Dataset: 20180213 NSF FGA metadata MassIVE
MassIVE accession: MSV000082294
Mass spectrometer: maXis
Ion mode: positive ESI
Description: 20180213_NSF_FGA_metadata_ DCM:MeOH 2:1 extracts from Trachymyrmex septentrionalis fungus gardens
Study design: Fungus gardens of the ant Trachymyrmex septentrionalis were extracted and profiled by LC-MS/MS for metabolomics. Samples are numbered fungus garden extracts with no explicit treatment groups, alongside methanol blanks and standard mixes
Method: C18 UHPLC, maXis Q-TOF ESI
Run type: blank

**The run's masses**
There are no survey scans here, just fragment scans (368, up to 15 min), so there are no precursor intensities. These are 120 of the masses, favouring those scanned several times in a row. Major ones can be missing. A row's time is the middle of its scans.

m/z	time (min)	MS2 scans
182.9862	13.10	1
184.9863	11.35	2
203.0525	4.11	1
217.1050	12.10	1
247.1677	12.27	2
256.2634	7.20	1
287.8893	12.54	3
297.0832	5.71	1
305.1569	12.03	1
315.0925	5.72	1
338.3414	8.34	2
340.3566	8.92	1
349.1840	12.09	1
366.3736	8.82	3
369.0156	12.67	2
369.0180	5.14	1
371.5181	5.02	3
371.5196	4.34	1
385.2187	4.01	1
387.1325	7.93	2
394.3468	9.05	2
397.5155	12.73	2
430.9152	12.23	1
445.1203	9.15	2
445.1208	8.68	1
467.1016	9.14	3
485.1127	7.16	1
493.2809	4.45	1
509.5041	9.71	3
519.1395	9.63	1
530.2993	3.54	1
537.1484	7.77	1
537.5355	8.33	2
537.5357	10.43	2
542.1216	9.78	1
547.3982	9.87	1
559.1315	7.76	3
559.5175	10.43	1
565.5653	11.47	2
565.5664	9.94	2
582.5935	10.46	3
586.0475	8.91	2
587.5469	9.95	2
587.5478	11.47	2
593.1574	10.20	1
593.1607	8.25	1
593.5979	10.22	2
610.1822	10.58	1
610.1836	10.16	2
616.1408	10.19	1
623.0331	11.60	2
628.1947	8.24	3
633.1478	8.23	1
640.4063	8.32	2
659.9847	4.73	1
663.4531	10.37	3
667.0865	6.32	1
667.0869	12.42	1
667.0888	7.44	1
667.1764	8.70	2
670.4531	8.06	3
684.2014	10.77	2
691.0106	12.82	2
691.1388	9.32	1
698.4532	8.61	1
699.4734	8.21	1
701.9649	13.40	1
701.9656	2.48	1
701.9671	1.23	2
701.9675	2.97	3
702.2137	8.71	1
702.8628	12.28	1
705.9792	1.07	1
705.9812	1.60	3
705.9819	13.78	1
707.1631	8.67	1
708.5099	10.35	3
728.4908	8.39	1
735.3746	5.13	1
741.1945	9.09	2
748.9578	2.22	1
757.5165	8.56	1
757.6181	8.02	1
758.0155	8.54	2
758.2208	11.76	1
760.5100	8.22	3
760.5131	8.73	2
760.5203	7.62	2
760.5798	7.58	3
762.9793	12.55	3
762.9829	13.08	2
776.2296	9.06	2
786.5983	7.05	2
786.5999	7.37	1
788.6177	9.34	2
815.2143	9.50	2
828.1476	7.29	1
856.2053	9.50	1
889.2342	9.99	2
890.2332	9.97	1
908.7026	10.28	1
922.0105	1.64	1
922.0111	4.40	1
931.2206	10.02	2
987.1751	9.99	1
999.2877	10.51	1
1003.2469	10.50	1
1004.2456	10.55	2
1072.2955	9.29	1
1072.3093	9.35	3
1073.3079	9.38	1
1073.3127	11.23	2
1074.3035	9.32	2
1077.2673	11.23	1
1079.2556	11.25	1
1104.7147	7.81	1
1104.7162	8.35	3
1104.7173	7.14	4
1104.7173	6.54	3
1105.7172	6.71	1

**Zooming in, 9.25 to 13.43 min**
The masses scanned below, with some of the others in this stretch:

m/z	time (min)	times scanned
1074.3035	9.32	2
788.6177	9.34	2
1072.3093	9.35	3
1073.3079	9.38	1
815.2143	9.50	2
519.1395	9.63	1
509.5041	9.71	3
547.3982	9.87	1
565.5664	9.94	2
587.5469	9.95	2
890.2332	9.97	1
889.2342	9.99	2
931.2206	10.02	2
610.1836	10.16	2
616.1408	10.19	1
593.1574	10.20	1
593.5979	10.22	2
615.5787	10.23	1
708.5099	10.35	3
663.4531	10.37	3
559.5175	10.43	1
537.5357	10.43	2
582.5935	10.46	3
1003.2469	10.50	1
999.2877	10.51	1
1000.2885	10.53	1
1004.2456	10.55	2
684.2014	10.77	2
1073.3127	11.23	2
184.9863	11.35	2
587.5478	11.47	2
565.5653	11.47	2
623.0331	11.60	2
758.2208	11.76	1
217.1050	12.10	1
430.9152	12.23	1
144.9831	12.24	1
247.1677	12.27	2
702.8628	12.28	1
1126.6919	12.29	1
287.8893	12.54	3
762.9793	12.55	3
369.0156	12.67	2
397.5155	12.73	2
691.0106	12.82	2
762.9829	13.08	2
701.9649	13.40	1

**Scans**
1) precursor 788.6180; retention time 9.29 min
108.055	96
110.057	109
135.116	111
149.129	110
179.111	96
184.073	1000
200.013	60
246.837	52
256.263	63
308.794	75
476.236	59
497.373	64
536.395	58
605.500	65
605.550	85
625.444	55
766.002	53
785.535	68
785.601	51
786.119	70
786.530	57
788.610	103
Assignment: Fragments are those of a phosphatidylcholine. Mass fits PC 36:1, C44H86NO8P, as [M+H]+.
Peak formulas, by exact mass:
  135.116 = C10H15+
  184.073 = C5H15NO4P+
  256.263 = C16H34NO+
  497.373 = C29H54O4P+
  605.550 = C39H73O4+
  788.610 = C44H87NO8P+ (precursor)

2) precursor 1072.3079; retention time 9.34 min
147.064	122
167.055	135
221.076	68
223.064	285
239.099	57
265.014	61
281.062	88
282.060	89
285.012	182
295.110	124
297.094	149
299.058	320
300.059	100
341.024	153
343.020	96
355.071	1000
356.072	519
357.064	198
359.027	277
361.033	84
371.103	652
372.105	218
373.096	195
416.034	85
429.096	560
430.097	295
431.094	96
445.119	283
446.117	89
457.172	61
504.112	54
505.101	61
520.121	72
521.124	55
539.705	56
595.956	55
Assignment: Reads as siloxane background ion. Estimated probability 0.95.

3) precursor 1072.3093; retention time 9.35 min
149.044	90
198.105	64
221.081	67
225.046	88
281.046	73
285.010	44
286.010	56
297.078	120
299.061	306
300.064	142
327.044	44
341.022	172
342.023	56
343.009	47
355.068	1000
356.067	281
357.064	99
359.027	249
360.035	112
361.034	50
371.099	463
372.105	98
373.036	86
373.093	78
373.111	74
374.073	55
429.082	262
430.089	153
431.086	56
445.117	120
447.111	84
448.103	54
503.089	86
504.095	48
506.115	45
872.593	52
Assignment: Reads as siloxane background ion. Estimated probability 0.95.

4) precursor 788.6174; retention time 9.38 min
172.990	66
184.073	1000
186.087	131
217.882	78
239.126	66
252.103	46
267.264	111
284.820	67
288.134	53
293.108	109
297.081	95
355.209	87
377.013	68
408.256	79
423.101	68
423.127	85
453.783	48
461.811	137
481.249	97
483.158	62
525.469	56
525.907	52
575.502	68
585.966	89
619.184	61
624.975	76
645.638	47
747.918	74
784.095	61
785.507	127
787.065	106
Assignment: Lipid: PC 36:1 (C44H86NO8P, [M+H]+).
Peak formulas, by exact mass:
  184.073 = C5H15NO4P+
  186.087 = C5H17NO4P+
  239.126 = C13H19O4+
  252.103 = C16H14NO2+
  288.134 = C13H23NO4P+
  575.502 = C37H67O4+

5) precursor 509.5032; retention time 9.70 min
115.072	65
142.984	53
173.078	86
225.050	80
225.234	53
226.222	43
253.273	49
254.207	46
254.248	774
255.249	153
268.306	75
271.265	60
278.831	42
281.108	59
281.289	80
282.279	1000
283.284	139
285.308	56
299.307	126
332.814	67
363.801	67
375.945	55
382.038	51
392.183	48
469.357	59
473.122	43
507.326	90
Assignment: Best ion formula, uncertain: C32H65N2O2+. Estimated probability 0.60. Class: Fatty Acyls.
Peak formulas, by exact mass:
  254.248 = C16H32NO+
  282.279 = C18H36NO+
  299.307 = C18H39N2O+

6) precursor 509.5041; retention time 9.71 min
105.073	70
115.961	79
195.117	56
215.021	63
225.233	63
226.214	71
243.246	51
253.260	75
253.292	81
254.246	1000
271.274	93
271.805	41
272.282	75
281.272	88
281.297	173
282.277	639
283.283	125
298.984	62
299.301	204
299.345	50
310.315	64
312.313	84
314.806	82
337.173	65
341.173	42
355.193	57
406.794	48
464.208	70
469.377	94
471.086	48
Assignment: C32H65N2O2+; most likely C32H64N2O2 as [M+H]+. No structure assigned. Estimated probability 0.90. Class: Fatty Acyls.
Chance of each structure for C32H64N2O2 [M+H]+:
  N-[2-(tetradecanoylamino)ethyl]hexadecanamide, CCCCCCCCCCCCCCCC(=O)NCCNC(=O)CCCCCCCCCCCCC 50%
  something else 50%
Peak formulas, by exact mass:
  225.233 = C14H29N2+
  226.214 = C14H28NO+
  254.246 = C16H32NO+
  271.274 = C16H35N2O+
  282.277 = C18H36NO+

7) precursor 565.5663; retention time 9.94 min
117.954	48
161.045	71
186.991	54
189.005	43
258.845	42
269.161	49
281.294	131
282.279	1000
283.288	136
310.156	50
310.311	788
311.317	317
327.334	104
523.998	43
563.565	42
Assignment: [M+H]+ of C36H72N2O2; a weak lead is N-[2-(hexadecanoylamino)ethyl]octadecanamide, CCCCCCCCCCCCCCCCCC(=O)NCCNC(=O)CCCCCCCCCCCCCCC or something close to it. Estimated probability 0.52. Class: Fatty Acyls.
Chance of each structure for C36H72N2O2 [M+H]+:
  N-[2-(hexadecanoylamino)ethyl]octadecanamide, CCCCCCCCCCCCCCCCCC(=O)NCCNC(=O)CCCCCCCCCCCCCCC 44%
  something else 56%
Peak formulas, by exact mass:
  281.294 = C18H37N2+
  282.279 = C18H36NO+
  310.311 = C20H40NO+
  327.334 = C20H43N2O+

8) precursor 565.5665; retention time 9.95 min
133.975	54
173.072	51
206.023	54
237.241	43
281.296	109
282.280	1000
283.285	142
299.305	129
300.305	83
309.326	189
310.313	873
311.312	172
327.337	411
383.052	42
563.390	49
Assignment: Likely N-[2-(hexadecanoylamino)ethyl]octadecanamide, CCCCCCCCCCCCCCCCCC(=O)NCCNC(=O)CCCCCCCCCCCCCCC or a close isomer (C36H72N2O2, [M+H]+). Estimated probability 0.73. Class: Fatty Acyls. This scan alone may not settle the call.
Peak formulas, by exact mass:
  281.296 = C18H37N2+
  282.280 = C18H36NO+
  299.305 = C18H39N2O+
  309.326 = C20H41N2+
  327.337 = C20H43N2O+

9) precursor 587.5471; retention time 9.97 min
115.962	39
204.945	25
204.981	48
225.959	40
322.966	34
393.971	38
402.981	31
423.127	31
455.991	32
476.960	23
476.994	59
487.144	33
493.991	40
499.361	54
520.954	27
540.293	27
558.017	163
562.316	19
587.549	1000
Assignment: Appears at about the same time as scan 8, and together they fit one molecule, C36H72N2O2, as [M+H]+ there and [M+Na]+ here. That would make the ion C36H72N2NaO2+.

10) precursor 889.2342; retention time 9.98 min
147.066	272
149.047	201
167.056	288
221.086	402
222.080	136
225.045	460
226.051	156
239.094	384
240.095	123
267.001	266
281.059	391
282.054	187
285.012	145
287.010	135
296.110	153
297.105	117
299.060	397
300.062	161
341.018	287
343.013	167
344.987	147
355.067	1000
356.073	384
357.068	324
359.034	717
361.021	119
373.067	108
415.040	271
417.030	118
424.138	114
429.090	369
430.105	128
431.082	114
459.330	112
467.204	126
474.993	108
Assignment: Reads as siloxane background ion. Estimated probability 0.95.

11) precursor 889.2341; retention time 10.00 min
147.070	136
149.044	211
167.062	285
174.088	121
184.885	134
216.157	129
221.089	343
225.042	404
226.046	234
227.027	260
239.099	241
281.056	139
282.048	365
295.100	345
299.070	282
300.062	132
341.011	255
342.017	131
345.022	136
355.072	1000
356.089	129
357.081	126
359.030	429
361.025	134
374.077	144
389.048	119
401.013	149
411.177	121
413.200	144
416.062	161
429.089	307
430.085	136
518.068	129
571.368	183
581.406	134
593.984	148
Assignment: Reads as siloxane background ion. This scan alone may not settle the call. Estimated probability 0.93.

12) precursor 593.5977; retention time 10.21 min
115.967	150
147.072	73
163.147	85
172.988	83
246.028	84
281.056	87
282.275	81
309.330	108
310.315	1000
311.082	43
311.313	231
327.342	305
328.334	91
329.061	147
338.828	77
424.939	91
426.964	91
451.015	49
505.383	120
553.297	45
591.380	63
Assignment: Best ion formula, uncertain: C38H77N2O2+. This scan alone may not settle the call. Some main peaks are unassigned, so the spectrum may be mixed.

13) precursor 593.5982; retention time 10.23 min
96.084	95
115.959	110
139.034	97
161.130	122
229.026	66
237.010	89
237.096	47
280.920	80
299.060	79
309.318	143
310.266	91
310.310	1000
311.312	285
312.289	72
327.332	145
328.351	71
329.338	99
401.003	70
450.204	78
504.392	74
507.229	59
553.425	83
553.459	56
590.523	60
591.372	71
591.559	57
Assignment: C38H77N2O2+; most likely C38H76N2O2 as [M+H]+. No structure assigned. Estimated probability 0.75. Class: Fatty Acyls.
Chance of each structure for C38H76N2O2 [M+H]+:
  CCCCCCCCCCCCCCCCCC(=O)NCCNC(=O)CCCCCCCCCCCCCCCCC 38%
  CC(C)CCCCCCCCCCCCCCC(=O)NCCNC(=O)CCCCCCCCCCCCCCC(C)C 14%
  something else 48%
Peak formulas, by exact mass:
  310.310 = C20H40NO+
  312.289 = C19H38NO2+

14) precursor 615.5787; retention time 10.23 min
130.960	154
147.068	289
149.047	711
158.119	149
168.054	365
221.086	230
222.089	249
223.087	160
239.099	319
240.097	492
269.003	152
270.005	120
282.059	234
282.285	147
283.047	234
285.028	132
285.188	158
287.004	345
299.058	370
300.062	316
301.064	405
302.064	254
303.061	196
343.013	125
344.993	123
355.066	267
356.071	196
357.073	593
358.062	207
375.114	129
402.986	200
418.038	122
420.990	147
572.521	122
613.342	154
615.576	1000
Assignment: Comes out with scan 13, and the two masses fit one molecule, C38H76N2O2, as [M+H]+ there and [M+Na]+ here. So this ion is probably C38H76N2NaO2+.

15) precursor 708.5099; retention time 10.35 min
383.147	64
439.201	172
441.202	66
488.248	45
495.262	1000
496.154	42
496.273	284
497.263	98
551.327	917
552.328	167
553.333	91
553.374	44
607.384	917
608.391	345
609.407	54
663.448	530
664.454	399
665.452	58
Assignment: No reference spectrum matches. Formula candidates: C37H76NO7P2+, score 0.12. Neutral losses: C2H7N to 663.448.

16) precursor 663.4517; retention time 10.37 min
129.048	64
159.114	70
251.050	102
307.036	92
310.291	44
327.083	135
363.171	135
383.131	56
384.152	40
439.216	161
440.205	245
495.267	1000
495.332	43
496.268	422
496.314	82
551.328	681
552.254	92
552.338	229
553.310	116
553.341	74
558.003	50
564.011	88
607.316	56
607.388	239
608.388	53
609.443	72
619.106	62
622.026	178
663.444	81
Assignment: [M+H]+ of C42H63O4P; a weak lead is Tris(2,4-di-tert-butylphenyl)phosphate, CC(C)(C)c1ccc(OP(=O)(Oc2ccc(C(C)(C)C)cc2C(C)(C)C)Oc2ccc(C(C)(C)C)cc2C(C)(C)C)c(C(C)(C)C)c1 or something close to it. Estimated probability 0.58. Class: Organic phosphoric acids and derivatives.
Chance of each structure for C42H63O4P [M+H]+:
  Tris(2,4-di-tert-butylphenyl)phosphate, CC(C)(C)c1ccc(OP(=O)(Oc2ccc(C(C)(C)C)cc2C(C)(C)C)Oc2ccc(C(C)(C)C)cc2C(C)(C)C)c(C(C)(C)C)c1 43%
  something else 57%
Peak formulas, by exact mass:
  495.267 = C30H40O4P+
  551.328 = C34H48O4P+
  607.388 = C38H56O4P+ loss of C4H8
  609.443 = C39H62O3P+ loss of C3H2O
  663.444 = C42H64O4P+ (precursor)

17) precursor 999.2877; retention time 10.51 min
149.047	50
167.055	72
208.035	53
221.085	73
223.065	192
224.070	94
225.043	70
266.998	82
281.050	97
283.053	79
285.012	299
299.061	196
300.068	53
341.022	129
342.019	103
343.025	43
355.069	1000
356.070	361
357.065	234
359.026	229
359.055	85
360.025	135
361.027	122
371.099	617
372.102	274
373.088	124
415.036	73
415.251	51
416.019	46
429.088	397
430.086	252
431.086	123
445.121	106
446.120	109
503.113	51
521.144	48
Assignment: Reads as siloxane background ion. Estimated probability 0.95.

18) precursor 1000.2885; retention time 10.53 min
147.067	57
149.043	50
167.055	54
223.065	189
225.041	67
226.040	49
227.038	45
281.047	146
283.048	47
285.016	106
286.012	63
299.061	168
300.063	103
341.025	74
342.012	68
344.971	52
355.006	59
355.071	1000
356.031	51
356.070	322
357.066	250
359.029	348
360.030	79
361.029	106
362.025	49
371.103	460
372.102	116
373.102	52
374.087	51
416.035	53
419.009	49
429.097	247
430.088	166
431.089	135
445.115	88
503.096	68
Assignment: Reads as siloxane background ion. Estimated probability 0.95.

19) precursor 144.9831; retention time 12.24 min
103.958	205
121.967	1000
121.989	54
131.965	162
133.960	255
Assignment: Best ion formula, uncertain: C5H2N2NaS+. This spectrum alone may not be enough to confirm it. Some main peaks are unassigned, so the spectrum may be mixed.

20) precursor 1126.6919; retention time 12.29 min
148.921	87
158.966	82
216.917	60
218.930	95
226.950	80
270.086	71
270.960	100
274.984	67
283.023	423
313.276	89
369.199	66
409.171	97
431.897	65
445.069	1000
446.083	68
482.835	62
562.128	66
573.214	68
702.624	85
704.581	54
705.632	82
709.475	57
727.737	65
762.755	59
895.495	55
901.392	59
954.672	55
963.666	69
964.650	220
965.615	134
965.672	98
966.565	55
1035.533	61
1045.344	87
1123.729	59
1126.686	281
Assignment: Best ion formula, uncertain: C54H106NNaO19P+. This ion alone may not settle the call.

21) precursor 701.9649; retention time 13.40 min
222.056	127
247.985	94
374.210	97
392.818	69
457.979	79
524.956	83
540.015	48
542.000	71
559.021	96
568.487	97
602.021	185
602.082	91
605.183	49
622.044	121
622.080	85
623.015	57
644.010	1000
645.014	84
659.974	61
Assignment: Ion C20H23BrFKNO18+; neutral C20H23BrFNO18, RDBE 9; structure open.
Peak formulas, by exact mass:
  622.044 = C20H22FKNO18+ loss of HBr
  644.010 = C20H23BrNO18+ loss of FK

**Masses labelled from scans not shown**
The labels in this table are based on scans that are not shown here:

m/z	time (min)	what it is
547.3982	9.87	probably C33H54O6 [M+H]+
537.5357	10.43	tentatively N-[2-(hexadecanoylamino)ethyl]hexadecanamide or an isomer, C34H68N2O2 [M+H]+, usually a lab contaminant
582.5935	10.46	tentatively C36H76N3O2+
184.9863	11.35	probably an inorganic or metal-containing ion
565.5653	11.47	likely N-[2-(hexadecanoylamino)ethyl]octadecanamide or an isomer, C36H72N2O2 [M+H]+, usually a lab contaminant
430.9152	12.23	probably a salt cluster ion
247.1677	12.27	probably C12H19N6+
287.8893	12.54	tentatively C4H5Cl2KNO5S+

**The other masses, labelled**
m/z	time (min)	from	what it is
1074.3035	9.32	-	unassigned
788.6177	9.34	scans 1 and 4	PC 36:1, C44H86NO8P [M+H]+
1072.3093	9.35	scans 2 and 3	probably a siloxane background ion
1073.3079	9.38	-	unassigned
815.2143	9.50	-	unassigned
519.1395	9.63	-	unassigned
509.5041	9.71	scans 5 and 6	probably C32H64N2O2 [M+H]+
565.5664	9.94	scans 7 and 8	likely N-[2-(hexadecanoylamino)ethyl]octadecanamide or an isomer, C36H72N2O2 [M+H]+, usually a lab contaminant
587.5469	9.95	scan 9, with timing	probably [M+Na]+ of the molecule that gives 565.5664 (likely N-[2-(hexadecanoylamino)ethyl]octadecanamide or an isomer), usually a lab contaminant
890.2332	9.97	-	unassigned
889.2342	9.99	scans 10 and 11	probably a siloxane background ion
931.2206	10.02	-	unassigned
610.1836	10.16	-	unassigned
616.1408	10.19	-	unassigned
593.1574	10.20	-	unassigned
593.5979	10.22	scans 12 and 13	probably C38H76N2O2 [M+H]+
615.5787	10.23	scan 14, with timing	probably [M+Na]+ of the molecule that gives 593.5979 (C38H76N2O2)
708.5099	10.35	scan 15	unassigned
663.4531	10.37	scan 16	tentatively Tris(2,4-di-tert-butylphenyl)phosphate or an isomer, C42H63O4P [M+H]+, usually a lab contaminant
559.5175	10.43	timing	probably [M+Na]+ of the molecule that gives 537.5357 (tentatively N-[2-(hexadecanoylamino)ethyl]hexadecanamide or an isomer), usually a lab contaminant
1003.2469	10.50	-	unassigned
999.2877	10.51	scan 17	probably a siloxane background ion
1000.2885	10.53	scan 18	probably a siloxane background ion
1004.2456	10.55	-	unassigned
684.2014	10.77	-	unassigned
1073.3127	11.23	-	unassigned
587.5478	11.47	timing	probably [M+Na]+ of the molecule that gives 565.5653 (likely N-[2-(hexadecanoylamino)ethyl]octadecanamide or an isomer), usually a lab contaminant
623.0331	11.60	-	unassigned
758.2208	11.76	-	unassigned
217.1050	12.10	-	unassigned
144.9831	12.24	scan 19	tentatively C5H2N2NaS+ (the spectrum may be mixed)
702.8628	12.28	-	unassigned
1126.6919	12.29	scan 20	tentatively C54H106NNaO19P+
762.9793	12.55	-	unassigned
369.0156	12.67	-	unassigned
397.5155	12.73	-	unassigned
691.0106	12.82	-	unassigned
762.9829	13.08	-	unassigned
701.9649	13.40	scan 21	C20H23BrFKNO18+

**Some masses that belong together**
- At 9.94 min, 2 masses probably come from one molecule, likely N-[2-(hexadecanoylamino)ethyl]octadecanamide or an isomer (C36H72N2O2), usually a lab contaminant: 565.5664 [M+H]+ and 587.5469 [M+Na]+.
- At 10.22 min, 2 masses probably come from one molecule, C38H76N2O2: 593.5979 [M+H]+ and 615.5787 [M+Na]+.
- At 10.43 min, 2 masses probably come from one molecule, tentatively N-[2-(hexadecanoylamino)ethyl]hexadecanamide or an isomer (C34H68N2O2), usually a lab contaminant: 537.5357 [M+H]+ and 559.5175 [M+Na]+.
- At 11.47 min, 2 masses probably come from one molecule, likely N-[2-(hexadecanoylamino)ethyl]octadecanamide or an isomer (C36H72N2O2), usually a lab contaminant: 565.5653 [M+H]+ and 587.5478 [M+Na]+.